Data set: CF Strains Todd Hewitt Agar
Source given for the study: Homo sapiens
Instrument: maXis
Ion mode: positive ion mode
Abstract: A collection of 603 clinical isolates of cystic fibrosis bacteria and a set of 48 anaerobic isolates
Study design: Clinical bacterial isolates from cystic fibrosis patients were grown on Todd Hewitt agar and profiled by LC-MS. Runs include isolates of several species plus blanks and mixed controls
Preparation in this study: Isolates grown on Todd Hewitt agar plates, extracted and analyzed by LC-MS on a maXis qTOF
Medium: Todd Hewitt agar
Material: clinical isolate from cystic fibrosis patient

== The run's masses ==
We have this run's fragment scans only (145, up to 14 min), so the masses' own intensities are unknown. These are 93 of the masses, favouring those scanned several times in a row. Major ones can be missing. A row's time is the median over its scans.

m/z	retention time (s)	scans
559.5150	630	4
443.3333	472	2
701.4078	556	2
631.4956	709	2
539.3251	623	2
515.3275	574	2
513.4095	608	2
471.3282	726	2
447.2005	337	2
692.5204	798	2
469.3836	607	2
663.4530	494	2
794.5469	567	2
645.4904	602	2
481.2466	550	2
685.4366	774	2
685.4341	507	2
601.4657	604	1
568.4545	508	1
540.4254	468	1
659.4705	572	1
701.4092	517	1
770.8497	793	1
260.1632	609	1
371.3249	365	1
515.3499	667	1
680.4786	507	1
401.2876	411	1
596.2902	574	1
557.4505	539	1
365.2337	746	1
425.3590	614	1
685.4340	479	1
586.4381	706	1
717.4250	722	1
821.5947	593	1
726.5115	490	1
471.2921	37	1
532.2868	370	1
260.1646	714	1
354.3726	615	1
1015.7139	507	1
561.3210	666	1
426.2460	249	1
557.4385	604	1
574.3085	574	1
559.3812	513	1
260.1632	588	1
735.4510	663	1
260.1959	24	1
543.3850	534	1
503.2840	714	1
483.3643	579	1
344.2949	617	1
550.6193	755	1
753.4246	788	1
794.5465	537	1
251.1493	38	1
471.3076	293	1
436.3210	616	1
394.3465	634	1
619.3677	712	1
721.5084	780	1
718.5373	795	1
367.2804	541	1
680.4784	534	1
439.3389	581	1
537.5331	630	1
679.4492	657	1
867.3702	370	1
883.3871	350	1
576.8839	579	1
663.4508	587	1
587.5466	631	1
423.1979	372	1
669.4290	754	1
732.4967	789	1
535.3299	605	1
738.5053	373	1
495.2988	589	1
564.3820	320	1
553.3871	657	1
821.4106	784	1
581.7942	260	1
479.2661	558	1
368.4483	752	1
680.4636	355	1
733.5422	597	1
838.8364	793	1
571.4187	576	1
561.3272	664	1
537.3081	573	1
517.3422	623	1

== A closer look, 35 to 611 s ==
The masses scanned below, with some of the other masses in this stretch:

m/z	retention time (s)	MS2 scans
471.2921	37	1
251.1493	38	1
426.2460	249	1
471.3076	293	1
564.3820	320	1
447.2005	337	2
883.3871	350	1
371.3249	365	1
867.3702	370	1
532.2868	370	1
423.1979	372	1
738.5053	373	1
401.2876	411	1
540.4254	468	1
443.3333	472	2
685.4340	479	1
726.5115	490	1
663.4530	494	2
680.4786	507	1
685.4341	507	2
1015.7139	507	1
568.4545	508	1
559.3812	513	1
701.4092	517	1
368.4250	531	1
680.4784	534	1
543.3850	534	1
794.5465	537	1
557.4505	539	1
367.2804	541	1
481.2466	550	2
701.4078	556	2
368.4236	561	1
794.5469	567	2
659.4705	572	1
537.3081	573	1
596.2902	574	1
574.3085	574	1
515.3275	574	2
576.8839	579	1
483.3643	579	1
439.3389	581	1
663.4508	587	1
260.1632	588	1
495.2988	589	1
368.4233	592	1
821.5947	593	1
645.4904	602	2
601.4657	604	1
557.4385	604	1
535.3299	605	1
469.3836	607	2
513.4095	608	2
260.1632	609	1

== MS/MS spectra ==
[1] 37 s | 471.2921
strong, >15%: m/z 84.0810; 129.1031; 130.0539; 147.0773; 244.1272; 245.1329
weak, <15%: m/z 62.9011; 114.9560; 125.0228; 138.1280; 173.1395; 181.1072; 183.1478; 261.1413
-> Best ion formula, uncertain: C21H39N6O6+. (p = 0.54).
Annotated peaks: 84.0810: C5H10N+; 125.0228: C6H5O3+; 129.1031: C6H13N2O+; 138.1280: C9H16N+; 173.1395: C7H17N4O+; 183.1478: C10H19N2O+; 244.1272: C10H18N3O4+

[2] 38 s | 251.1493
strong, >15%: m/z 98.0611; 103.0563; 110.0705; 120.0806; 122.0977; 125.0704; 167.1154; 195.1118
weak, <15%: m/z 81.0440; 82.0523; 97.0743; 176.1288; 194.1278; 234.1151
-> Best ion formula, uncertain: C12H19N4O2+. (p = 0.72).
Candidates for C12H18N4O2 [M+H]+, with the chance of each: Cyclo(histidyl-leucyl), CC(C)CC1NC(=O)C(Cc2cnc[nH]2)NC1=O (44%); none of these (56%)
Annotated peaks: 81.0440: C4H5N2+; 97.0743: C5H9N2+; 110.0705: C5H8N3+; 120.0806: C8H10N+; 125.0704: C6H9N2O+; 194.1278: C10H16N3O+ (loss of C2H3NO); 195.1118: C10H15N2O2+ (loss of C2H4N2)

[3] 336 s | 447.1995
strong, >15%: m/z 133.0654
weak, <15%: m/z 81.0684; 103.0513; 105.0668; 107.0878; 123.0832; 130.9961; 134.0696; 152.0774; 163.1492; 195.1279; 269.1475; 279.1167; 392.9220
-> Best ion formula, uncertain: C24H31O8+. This scan alone may not settle the call. (p = 0.79).
Annotated peaks: 81.0684: C6H9+; 130.9961: C4H3O5+; 133.0654: C9H9O+

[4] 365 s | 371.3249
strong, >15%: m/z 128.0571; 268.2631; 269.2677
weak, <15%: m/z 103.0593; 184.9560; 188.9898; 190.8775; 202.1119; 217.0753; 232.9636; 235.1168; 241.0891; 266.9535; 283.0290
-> Ion formula C21H43N2O3+; adduct and structure open. This scan alone may not settle the call. Some main peaks are unassigned, so the spectrum may be mixed.

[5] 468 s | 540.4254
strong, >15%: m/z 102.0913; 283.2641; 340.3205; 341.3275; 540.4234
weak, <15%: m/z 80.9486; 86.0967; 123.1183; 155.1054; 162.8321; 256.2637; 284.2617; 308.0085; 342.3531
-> Best ion formula, uncertain: C31H58NO6+. (p = 0.67).
Annotated peaks: 86.0967: C5H12N+; 102.0913: C5H12NO+; 155.1054: C9H15O2+; 256.2637: C16H34NO+; 283.2641: C18H35O2+; 340.3205: C21H42NO2+; 540.4234: precursor

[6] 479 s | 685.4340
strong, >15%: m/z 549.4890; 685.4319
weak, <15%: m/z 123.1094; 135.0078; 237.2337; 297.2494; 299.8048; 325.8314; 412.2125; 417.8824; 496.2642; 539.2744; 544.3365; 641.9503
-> Ion formula C42H63NaO4P+; adduct and structure open. This ion alone may not settle the call.

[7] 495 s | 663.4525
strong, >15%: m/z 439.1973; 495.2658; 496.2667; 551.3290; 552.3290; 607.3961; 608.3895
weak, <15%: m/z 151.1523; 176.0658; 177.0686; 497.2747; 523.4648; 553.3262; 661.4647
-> [M+H]+ of C42H63O4P; a weak lead is Tris(2,4-di-tert-butylphenyl)phosphate, CC(C)(C)c1ccc(OP(=O)(Oc2ccc(C(C)(C)C)cc2C(C)(C)C)Oc2ccc(C(C)(C)C)cc2C(C)(C)C)c(C(C)(C)C)c1 or something close to it.

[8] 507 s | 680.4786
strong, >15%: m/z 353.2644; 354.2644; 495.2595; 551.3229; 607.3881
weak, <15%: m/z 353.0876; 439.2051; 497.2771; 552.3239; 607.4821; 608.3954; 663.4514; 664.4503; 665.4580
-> Best ion formula, uncertain: C42H67NO4P+. Some main peaks are unassigned, so the spectrum may be mixed.

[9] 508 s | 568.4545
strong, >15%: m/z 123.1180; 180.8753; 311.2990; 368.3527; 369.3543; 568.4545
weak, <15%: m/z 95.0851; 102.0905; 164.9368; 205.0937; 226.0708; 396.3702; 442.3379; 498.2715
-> Best ion formula, uncertain: C33H62NO6+. This scan alone may not settle the call.

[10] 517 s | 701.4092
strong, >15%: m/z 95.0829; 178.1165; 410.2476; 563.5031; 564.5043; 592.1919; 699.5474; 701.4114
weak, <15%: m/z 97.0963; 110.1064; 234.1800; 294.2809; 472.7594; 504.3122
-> Formula: undetermined. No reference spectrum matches.

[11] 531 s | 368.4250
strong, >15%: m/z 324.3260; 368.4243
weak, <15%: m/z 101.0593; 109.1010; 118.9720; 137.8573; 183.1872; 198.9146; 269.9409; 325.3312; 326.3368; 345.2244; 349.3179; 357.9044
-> Best ion formula, uncertain: C25H54N+. This scan alone may not settle the call.

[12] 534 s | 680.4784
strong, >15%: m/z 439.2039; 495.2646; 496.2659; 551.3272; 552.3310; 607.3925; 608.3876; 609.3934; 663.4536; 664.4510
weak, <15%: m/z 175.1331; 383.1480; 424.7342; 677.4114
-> Best ion formula, uncertain: C42H67NO4P+. (p = 0.64). Likely class: Organic phosphoric acids and derivatives.
Annotated peaks: 439.2039: C26H32O4P+; 495.2646: C30H40O4P+; 551.3272: C34H48O4P+; 607.3925: C38H56O4P+ (loss of C4H11N); 608.3876: C37H55NO4P+ (loss of C5H12); 663.4536: C42H64O4P+ (loss of NH3); 664.4510: C41H63NO4P+ (loss of CH4)

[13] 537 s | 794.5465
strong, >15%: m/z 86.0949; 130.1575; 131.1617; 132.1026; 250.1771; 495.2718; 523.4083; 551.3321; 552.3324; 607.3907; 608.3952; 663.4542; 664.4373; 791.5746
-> Low-mass fragments fit 132.1026 C6H14NO2+, 130.1575 C8H20N+, 86.0949 C5H12N+. Formula: undetermined. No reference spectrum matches.

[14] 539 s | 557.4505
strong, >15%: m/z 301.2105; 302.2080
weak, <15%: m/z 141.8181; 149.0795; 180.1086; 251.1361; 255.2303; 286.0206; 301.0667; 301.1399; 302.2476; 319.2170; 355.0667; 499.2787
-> Best ion formula, uncertain: C31H61N2O6+. This scan alone may not settle the call. (p = 0.78).
Annotated peaks: 149.0795: C6H13O4+; 255.2303: C16H31O2+; 301.2105: C15H29N2O4+; 302.2476: C20H32NO+

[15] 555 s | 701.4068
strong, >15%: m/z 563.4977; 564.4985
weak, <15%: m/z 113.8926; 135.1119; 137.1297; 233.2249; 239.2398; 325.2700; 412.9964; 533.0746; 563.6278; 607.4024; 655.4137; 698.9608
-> Low-mass fragments fit 135.1119 C5H15N2O2+. Formula: undetermined. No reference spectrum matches.

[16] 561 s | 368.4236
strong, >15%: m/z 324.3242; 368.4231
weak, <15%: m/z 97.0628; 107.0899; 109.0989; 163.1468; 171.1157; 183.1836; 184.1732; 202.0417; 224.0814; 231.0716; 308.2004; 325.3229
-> Best ion formula, uncertain: C25H54N+. This scan alone may not settle the call.

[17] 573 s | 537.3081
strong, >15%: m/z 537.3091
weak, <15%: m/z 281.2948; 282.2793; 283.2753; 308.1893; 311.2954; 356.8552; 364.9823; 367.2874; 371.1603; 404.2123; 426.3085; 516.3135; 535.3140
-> Best ion formula, uncertain: C31H47NaO4P+. This ion alone may not settle the call.

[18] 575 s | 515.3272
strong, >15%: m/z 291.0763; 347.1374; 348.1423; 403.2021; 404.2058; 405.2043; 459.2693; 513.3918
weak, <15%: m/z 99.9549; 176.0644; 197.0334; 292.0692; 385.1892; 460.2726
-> Best ion formula, uncertain: C31H48O4P+. This scan alone may not settle the call. (p = 0.74).
Annotated peaks: 291.0763: C15H16O4P+; 347.1374: C19H24O4P+; 385.1892: C23H30O3P+; 403.2021: C23H32O4P+

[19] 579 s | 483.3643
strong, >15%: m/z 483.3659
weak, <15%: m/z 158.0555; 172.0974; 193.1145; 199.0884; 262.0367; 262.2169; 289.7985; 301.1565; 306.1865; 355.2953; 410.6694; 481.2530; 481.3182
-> Best ion formula, uncertain: C26H52NaO6+. This ion alone may not settle the call.

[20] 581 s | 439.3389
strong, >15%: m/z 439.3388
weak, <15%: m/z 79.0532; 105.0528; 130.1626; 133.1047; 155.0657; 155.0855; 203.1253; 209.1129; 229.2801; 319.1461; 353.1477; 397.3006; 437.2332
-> Best ion formula, uncertain: C24H48NaO5+. This ion alone may not settle the call.

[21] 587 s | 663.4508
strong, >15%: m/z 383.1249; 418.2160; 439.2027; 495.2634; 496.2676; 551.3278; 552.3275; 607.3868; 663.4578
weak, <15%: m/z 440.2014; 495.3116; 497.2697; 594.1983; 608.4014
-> Ion C42H64O4P+, likely [M+H]+ of C42H63O4P; structure open. (p = 0.78). Likely class: Organic phosphoric acids and derivatives.
Candidates for C42H63O4P [M+H]+, with the chance of each: Tris(2,4-di-tert-butylphenyl)phosphate, CC(C)(C)c1ccc(OP(=O)(Oc2ccc(C(C)(C)C)cc2C(C)(C)C)Oc2ccc(C(C)(C)C)cc2C(C)(C)C)c(C(C)(C)C)c1 (43%); none of these (57%)
Annotated peaks: 439.2027: C26H32O4P+; 495.2634: C30H40O4P+; 551.3278: C34H48O4P+; 607.3868: C38H56O4P+ (loss of C4H8); 663.4578: precursor

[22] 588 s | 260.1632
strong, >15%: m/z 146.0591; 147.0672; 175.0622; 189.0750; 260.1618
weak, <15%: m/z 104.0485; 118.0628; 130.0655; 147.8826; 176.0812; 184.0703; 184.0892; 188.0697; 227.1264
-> Ion C16H22NO2+, likely [M+H]+ of C16H21NO2; structure open. (p = 0.76).
Candidates for C16H21NO2 [M+H]+, with the chance of each: 2-heptyl-3-hydroxy-4(1H)-Quinolone, CCCCCCCc1nc2ccccc2c(O)c1O (43%); none of these (57%)
Annotated peaks: 104.0485: C7H6N+; 130.0655: C9H8N+; 146.0591: C9H8NO+; 188.0697: C11H10NO2+ (loss of C5H12); 260.1618: precursor

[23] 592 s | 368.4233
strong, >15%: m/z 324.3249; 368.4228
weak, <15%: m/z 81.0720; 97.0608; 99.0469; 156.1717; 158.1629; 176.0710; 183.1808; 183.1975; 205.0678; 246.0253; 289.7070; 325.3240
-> Best ion formula, uncertain: C25H54N+. This scan alone may not settle the call.

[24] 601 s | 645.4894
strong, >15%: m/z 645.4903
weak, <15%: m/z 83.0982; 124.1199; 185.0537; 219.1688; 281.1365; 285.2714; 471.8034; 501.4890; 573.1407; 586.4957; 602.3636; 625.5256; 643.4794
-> Best ion formula, uncertain: C34H70NaO9+. This ion alone may not settle the call.

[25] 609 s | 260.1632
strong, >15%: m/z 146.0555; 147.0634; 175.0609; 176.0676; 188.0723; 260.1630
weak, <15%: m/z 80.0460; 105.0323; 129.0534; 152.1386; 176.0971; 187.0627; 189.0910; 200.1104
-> [M+H]+ of C16H21NO2; a weak lead is 2-heptyl-3-hydroxy-4(1H)-Quinolone, CCCCCCCc1nc2ccccc2c(O)c1O or something close to it.

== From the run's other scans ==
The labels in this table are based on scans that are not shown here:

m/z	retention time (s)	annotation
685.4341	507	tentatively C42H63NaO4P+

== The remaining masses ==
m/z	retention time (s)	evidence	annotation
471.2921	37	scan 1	tentatively C21H39N6O6+
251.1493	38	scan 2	tentatively C12H19N4O2+
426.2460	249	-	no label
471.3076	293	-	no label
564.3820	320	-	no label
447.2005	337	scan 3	tentatively C24H31O8+
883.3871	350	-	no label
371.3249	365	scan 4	probably C21H43N2O3+ (the spectrum may be mixed)
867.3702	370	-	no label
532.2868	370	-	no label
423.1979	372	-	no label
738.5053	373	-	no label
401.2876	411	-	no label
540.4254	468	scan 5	tentatively C31H58NO6+
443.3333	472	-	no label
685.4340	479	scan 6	probably C42H63NaO4P+
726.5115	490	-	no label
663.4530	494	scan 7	tentatively Tris(2,4-di-tert-butylphenyl)phosphate or an isomer, C42H63O4P [M+H]+, usually a lab contaminant
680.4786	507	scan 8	tentatively C42H67NO4P+ (the spectrum may be mixed)
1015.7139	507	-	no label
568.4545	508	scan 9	tentatively C33H62NO6+
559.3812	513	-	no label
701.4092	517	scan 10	no label
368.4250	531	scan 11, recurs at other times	tentatively C25H54N+ (perhaps background, or a peak's tail)
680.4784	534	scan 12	tentatively C42H67NO4P+
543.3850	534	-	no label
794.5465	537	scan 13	no label
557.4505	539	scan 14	tentatively C31H61N2O6+
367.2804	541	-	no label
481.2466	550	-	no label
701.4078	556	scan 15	no label
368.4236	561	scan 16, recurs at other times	tentatively C25H54N+ (perhaps background, or a peak's tail)
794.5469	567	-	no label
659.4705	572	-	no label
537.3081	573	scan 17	tentatively C31H47NaO4P+
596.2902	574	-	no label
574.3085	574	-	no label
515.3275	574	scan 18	tentatively C31H48O4P+
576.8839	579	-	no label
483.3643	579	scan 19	tentatively C26H52NaO6+
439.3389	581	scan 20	tentatively C24H48NaO5+
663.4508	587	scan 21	probably C42H63O4P [M+H]+
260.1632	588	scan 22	probably C16H21NO2 [M+H]+
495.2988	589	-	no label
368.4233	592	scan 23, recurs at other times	tentatively C25H54N+ (perhaps background, or a peak's tail)
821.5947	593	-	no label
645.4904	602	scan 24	tentatively C34H70NaO9+, in a PEG-type series, so probably a contaminant
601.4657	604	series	probably a PEG-type polymer or detergent, in a series with steps of C2H4O
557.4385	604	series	probably a PEG-type polymer or detergent, in a series with steps of C2H4O
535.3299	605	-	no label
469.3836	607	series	probably a PEG-type polymer or detergent, in a series with steps of C2H4O
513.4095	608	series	probably a PEG-type polymer or detergent, in a series with steps of C2H4O
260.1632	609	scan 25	tentatively 2-heptyl-3-hydroxy-4(1H)-Quinolone or an isomer, C16H21NO2 [M+H]+